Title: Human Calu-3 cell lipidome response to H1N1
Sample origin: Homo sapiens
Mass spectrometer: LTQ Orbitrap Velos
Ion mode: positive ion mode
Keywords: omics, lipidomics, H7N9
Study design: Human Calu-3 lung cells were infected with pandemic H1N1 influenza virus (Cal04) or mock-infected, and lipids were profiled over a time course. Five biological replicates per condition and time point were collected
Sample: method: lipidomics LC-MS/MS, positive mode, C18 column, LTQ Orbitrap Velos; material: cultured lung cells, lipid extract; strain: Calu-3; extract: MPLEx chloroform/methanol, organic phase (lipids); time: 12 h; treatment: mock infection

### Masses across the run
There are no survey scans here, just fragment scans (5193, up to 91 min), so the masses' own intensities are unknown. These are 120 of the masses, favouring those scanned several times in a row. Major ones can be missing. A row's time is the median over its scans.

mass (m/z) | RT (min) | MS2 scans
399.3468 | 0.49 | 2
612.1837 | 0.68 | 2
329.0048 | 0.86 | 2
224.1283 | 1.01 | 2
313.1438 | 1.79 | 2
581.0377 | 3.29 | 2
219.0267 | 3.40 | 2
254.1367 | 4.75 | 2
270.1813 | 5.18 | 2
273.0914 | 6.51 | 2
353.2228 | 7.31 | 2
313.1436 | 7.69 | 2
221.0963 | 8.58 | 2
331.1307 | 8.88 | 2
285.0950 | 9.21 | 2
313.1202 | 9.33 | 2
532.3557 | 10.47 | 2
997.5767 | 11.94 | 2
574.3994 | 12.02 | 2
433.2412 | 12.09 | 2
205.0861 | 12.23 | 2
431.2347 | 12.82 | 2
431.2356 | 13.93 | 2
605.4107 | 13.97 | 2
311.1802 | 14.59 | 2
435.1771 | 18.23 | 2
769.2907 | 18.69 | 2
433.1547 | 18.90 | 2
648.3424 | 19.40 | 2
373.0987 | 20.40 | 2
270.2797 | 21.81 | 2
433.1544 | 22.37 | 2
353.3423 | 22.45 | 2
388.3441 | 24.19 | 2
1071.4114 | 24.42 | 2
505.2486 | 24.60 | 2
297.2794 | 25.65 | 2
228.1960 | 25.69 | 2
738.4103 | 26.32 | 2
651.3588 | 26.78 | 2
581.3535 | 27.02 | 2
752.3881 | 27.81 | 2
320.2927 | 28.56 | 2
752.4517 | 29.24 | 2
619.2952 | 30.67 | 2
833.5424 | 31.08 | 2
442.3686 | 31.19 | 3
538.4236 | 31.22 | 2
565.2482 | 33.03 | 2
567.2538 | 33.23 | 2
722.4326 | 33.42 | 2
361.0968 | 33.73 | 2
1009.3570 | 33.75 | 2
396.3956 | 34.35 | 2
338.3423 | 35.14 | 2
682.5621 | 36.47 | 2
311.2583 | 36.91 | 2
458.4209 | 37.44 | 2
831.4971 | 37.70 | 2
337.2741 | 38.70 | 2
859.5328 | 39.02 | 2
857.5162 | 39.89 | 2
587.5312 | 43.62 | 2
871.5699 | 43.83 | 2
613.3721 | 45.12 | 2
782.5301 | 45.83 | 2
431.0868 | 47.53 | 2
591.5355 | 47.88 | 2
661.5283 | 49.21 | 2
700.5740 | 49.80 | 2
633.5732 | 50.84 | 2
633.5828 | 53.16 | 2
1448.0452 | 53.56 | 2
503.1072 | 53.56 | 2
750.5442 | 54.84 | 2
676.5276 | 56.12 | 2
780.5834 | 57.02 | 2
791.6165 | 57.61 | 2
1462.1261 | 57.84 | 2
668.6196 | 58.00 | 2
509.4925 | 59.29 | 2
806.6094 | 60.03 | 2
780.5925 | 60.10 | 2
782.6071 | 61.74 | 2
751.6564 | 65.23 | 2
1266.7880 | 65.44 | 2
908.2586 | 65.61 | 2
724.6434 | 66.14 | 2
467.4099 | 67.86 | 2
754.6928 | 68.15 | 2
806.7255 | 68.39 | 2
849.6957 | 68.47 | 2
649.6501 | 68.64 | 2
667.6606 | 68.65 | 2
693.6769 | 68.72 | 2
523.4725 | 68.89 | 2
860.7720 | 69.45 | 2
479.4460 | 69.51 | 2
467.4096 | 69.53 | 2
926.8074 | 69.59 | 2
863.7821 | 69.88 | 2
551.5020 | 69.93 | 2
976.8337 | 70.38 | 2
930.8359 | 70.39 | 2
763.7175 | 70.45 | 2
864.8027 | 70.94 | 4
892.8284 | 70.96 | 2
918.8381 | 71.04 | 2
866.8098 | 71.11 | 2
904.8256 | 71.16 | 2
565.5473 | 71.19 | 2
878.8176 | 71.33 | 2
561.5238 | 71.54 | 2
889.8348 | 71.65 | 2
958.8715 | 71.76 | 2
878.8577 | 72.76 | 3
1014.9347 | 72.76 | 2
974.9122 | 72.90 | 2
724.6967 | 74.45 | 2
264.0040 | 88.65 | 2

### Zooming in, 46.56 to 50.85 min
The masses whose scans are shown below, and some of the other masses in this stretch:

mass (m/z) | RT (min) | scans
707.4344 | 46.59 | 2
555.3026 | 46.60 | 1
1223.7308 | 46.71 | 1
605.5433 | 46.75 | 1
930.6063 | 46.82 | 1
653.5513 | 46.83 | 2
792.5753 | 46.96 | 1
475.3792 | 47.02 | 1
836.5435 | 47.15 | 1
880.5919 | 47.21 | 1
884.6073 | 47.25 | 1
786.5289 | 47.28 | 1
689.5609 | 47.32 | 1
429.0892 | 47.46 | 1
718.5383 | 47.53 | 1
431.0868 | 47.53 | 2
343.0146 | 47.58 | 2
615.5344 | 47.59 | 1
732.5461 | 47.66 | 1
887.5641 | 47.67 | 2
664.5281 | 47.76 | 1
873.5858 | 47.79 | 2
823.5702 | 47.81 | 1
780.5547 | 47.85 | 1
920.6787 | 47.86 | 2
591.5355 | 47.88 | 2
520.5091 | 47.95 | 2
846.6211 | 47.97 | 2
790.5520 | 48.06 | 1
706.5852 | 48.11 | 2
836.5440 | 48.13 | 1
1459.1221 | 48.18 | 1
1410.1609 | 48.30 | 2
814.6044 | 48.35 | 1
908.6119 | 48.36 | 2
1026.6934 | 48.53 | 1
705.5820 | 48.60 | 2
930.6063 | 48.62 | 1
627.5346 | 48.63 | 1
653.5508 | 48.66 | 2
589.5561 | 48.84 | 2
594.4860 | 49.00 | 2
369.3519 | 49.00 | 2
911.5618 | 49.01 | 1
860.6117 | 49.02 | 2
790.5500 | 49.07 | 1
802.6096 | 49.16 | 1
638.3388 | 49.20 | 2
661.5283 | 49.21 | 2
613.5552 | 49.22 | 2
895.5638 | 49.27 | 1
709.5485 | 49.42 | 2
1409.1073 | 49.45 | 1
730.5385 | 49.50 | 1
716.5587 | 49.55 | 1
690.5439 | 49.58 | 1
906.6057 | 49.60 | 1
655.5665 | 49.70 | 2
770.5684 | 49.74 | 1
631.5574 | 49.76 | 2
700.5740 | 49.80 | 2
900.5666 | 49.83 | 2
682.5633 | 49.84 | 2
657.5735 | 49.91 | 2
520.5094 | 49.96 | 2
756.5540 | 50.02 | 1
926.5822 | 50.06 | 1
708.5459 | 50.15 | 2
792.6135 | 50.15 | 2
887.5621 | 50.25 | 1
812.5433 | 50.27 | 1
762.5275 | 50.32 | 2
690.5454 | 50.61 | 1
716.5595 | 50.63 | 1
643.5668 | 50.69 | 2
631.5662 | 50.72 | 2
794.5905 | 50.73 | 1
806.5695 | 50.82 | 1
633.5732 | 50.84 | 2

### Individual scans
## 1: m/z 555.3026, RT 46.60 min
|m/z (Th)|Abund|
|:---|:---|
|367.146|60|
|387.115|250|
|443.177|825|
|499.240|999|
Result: C36H44O3P+; most likely C36H43O3P as [M+H]+. No structure assigned. Confidence 0.86.
Peak formulas, by exact mass:
  m/z 367.146 C22H24O3P+
  m/z 387.115 C24H20O3P+
  m/z 443.177 C28H28O3P+
  m/z 499.240 C32H36O3P+

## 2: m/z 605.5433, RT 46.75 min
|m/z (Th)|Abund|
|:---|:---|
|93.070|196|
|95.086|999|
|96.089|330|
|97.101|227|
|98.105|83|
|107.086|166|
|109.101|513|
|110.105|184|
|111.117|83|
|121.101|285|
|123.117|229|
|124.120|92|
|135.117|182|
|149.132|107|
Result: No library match. No formula scored well. Fragments with one fitting formula: 149.132 C11H17+, 135.117 C10H15+, 123.117 C9H15+, 121.101 C9H13+, 111.117 C8H15+, 109.101 C8H13+, 107.086 C8H11+, 97.101 C7H13+, 95.086 C7H11+, 93.070 C7H9+.

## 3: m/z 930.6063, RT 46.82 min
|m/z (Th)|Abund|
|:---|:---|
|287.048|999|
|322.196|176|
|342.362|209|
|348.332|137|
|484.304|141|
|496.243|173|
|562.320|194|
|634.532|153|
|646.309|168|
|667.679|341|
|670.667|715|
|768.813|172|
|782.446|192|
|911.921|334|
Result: Best ion formula, uncertain: C47H90NNaO13P+. Another ion of the same compound would help confirm this.

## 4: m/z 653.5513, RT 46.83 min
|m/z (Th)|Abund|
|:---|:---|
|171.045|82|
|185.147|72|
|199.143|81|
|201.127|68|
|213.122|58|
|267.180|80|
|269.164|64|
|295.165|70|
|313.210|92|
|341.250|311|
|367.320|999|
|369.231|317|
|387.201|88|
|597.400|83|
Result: Ion formula C43H73O4+; adduct and structure open. A better scan would help confirm this. Confidence 0.96.
Peak formulas, by exact mass:
  m/z 201.127 C14H17O+
  m/z 367.320 C23H43O3+

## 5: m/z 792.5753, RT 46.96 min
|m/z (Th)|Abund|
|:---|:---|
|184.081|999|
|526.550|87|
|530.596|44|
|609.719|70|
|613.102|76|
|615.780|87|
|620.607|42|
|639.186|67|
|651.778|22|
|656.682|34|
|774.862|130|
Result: Best ion formula, uncertain: C42H83NO10P+.

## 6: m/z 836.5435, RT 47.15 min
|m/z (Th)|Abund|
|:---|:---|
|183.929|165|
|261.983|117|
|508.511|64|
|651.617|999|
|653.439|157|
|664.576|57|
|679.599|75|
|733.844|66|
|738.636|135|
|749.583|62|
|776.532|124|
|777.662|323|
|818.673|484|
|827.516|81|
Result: Ion formula C46H79NO10P+; adduct and structure open. A better scan would help confirm this. Much of the strong signal is not assigned to this ion.

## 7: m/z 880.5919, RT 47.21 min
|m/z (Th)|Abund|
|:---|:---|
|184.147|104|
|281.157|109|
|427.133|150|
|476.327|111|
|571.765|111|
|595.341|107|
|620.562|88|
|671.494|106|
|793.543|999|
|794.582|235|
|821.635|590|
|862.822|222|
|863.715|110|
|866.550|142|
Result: Best ion formula, uncertain: C45H87NO13P+.

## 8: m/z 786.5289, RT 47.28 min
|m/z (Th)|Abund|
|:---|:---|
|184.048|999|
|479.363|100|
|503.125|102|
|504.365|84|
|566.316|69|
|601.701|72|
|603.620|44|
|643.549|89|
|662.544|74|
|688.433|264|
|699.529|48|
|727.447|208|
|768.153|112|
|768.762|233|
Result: Best ion formula, uncertain: C42H77NO10P+. A better scan would help confirm this.

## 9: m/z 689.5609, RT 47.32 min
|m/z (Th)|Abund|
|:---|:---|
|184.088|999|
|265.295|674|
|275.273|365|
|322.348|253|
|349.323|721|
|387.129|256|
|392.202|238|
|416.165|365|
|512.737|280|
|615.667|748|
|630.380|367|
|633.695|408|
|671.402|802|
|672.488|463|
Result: Best ion formula, uncertain: C38H78N2O6P+.

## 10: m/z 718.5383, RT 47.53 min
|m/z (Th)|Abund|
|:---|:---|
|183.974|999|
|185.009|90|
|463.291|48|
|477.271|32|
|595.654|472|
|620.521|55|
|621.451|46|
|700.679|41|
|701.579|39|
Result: Best ion formula, uncertain: C39H77NO8P+. A better scan would help confirm this. Much of the strong signal is not assigned to this ion.

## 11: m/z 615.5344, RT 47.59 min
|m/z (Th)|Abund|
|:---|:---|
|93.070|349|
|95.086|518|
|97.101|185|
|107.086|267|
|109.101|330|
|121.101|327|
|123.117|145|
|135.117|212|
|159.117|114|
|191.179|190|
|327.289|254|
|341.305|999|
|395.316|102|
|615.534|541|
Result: Best ion formula, uncertain: C40H71O4+. Confidence 0.87. Likely class: Glycerolipids.
Peak formulas, by exact mass:
  m/z 93.070 C7H9+
  m/z 95.086 C7H11+
  m/z 97.101 C7H13+
  m/z 107.086 C8H11+
  m/z 109.101 C8H13+
  m/z 121.101 C9H13+
  m/z 123.117 C9H15+
  m/z 135.117 C10H15+
  m/z 159.117 C12H15+
  m/z 191.179 C14H23+
  m/z 327.289 C20H39O3+
  m/z 341.305 C21H41O3+
  m/z 395.316 C24H43O4+
  m/z 615.534 C40H71O4+ (precursor)

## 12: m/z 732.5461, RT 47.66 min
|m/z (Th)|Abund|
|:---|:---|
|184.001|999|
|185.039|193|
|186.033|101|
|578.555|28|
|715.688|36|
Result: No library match. Tentative formulas, best first: C40H80NO6P2+, score 0.63.

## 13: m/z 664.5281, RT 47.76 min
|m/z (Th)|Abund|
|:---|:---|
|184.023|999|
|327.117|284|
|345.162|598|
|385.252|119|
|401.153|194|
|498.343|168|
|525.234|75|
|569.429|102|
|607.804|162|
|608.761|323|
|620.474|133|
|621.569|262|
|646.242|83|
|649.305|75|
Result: Best ion formula, uncertain: C36H75NO7P+.

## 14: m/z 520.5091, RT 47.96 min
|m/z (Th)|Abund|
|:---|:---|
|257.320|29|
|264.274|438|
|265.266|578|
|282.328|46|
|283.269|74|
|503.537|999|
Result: Best ion formula, uncertain: C34H66NO2+. Much of the strong signal is not assigned to this ion.

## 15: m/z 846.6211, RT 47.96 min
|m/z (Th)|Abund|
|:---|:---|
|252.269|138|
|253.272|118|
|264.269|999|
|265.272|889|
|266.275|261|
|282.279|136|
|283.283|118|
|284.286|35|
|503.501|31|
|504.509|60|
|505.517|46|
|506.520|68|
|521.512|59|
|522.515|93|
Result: Best ion formula, uncertain: C46H86NO12+. What was isolated is the M+2 isotope of that ion.

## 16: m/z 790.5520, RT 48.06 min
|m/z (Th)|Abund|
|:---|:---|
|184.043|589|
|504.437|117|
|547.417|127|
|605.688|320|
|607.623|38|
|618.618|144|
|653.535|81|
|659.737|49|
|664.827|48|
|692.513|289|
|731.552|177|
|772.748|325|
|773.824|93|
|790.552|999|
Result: Best ion formula, uncertain: C42H79NO10P+. What was isolated is the M+2 isotope of that ion.

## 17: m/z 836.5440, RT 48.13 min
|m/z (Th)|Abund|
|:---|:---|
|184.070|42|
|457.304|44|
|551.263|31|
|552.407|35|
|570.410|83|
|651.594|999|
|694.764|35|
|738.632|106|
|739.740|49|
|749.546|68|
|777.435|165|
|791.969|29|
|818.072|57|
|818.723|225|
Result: Best ion formula, uncertain: C46H79NO10P+.

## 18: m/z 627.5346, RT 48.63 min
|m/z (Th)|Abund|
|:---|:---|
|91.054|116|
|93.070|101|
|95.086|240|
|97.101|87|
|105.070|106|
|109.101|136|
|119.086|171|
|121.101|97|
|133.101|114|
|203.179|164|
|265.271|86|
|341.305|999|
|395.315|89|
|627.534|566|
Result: Best ion formula, uncertain: C41H71O4+.
Peak formulas, by exact mass:
  m/z 91.054 C7H7+
  m/z 93.070 C7H9+
  m/z 95.086 C7H11+
  m/z 97.101 C7H13+
  m/z 105.070 C8H9+
  m/z 109.101 C8H13+
  m/z 119.086 C9H11+
  m/z 121.101 C9H13+
  m/z 133.101 C10H13+
  m/z 203.179 C15H23+
  m/z 341.305 C21H41O3+
  m/z 395.315 C24H43O4+
  m/z 627.534 C41H71O4+ (precursor)

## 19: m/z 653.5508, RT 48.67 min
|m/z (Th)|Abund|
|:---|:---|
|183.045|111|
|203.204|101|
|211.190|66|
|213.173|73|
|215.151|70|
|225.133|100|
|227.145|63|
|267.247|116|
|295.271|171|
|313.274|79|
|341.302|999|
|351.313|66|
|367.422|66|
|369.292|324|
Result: Ion formula C43H73O4+; adduct and structure open. A better scan would help confirm this.

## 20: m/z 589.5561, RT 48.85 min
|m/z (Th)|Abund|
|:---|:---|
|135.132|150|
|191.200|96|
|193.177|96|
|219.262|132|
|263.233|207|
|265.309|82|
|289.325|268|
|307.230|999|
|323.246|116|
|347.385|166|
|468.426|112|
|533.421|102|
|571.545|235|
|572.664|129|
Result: Best ion formula, uncertain: C39H73O3+.

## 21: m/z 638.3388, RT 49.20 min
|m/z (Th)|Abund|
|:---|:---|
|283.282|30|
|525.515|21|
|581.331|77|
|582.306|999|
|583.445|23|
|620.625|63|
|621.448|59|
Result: Best ion formula, uncertain: C33H54NO7P2+. Another ion of the same compound would help confirm this.

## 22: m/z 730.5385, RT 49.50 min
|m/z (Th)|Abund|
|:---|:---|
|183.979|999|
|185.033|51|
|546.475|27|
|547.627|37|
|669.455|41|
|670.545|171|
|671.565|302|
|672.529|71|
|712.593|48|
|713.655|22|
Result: Tentatively the lipid PC 32:2 (C40H77NO8P, [M]+). A better scan would help confirm this. Confidence 0.65.

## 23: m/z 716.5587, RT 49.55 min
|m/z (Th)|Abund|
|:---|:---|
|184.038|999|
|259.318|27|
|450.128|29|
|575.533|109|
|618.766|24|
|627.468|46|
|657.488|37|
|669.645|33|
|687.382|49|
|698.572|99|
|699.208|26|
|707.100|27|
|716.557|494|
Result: Best ion formula, uncertain: C40H79NO7P+. A better scan would help confirm this.

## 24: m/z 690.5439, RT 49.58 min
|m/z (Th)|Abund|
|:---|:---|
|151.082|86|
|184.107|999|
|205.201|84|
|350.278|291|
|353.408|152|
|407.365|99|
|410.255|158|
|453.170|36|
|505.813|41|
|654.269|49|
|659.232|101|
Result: Ion formula C38H77NO7P+; adduct and structure open. A better scan would help confirm this.

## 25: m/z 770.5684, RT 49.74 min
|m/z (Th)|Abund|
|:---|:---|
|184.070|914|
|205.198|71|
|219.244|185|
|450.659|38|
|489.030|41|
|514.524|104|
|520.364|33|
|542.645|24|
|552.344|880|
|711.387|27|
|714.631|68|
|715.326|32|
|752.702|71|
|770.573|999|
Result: Ion formula C43H81NO8P+; adduct and structure open.

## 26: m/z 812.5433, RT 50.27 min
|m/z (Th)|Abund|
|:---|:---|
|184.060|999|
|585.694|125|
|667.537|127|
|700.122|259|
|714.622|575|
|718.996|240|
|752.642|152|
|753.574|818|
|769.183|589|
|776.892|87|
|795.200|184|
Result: Best ion formula, uncertain: C44H79NO10P+.

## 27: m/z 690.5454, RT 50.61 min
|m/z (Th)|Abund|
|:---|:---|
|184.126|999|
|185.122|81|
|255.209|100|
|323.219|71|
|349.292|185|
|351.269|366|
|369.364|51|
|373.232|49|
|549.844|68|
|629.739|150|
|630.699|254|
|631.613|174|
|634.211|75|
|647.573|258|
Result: Probably PC O-30:1, C38H76NO7P, as [M+H]+. A better scan would help confirm this. Confidence 0.78.
Peak formulas, by exact mass:
  m/z 351.269 C25H35O+

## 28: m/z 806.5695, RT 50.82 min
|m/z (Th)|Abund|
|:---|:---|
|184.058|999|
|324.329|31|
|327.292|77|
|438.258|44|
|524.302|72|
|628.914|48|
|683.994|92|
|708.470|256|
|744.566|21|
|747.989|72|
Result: Best ion formula, uncertain: C46H81NO8P+.

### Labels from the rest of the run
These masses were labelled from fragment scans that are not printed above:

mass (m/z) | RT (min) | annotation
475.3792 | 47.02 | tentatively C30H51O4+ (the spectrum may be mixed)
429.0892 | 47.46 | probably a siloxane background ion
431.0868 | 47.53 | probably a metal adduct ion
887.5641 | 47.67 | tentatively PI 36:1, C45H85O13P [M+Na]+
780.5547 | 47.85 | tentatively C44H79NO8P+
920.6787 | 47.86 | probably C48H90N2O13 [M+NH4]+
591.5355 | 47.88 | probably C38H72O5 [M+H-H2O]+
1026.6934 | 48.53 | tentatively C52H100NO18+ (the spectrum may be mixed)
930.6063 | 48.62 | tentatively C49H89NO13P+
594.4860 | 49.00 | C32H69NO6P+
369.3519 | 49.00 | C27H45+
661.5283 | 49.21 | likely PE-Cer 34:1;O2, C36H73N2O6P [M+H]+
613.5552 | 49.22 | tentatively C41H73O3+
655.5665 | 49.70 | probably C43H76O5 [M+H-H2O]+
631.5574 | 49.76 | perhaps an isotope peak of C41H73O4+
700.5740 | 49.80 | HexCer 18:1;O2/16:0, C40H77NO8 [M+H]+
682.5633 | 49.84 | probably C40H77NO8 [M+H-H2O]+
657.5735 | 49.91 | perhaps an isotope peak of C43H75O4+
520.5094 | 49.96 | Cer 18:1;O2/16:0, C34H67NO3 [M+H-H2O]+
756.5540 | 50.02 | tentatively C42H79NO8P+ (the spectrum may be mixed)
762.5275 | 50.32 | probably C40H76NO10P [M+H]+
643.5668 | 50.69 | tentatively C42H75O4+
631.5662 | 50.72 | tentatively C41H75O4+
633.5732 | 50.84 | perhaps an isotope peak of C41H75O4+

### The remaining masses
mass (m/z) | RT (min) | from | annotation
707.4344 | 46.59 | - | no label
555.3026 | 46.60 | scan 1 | probably C36H43O3P [M+H]+
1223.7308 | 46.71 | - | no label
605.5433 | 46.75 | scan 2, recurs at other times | no label (perhaps background, or a peak's tail)
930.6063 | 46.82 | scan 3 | tentatively C47H90NNaO13P+
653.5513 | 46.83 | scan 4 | probably C43H73O4+
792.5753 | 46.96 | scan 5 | tentatively C42H83NO10P+
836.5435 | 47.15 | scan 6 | probably C46H79NO10P+ (the spectrum may be mixed)
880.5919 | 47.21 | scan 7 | tentatively C45H87NO13P+
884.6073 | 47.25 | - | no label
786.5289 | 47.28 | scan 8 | tentatively C42H77NO10P+
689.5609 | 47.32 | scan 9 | tentatively C38H78N2O6P+
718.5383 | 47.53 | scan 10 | tentatively C39H77NO8P+ (the spectrum may be mixed)
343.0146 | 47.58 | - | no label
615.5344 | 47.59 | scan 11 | tentatively C40H71O4+
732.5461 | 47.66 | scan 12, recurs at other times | no label (perhaps background, or a peak's tail)
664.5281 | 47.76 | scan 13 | tentatively C36H75NO7P+
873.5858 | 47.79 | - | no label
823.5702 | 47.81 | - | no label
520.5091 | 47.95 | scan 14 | tentatively C34H66NO2+ (the spectrum may be mixed)
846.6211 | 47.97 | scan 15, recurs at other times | perhaps an isotope peak of C46H86NO12+ (perhaps background, or a peak's tail)
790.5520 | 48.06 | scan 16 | perhaps an isotope peak of C42H79NO10P+
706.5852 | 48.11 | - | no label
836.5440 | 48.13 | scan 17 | tentatively C46H79NO10P+
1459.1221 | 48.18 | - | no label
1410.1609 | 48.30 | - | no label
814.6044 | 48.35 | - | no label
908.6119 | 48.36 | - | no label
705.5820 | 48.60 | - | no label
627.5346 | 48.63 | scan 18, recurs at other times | tentatively C41H71O4+ (perhaps background, or a peak's tail)
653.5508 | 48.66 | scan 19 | probably C43H73O4+
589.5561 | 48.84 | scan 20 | tentatively C39H73O3+
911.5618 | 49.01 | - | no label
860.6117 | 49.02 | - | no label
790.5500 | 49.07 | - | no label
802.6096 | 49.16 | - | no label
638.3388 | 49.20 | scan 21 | tentatively C33H54NO7P2+
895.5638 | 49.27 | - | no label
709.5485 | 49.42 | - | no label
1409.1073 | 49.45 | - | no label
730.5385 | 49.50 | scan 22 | tentatively PC 32:2, C40H77NO8P [M]+
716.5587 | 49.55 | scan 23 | tentatively C40H79NO7P+
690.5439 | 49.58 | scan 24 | probably C38H77NO7P+
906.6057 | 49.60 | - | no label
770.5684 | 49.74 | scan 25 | probably C43H81NO8P+
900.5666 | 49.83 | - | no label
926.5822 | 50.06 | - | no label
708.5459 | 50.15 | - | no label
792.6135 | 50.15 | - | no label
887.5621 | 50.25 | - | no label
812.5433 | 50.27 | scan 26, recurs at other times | tentatively C44H79NO10P+ (perhaps background, or a peak's tail)
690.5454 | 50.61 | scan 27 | likely PC O-30:1, C38H76NO7P [M+H]+
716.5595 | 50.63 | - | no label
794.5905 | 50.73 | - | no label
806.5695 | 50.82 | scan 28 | tentatively C46H81NO8P+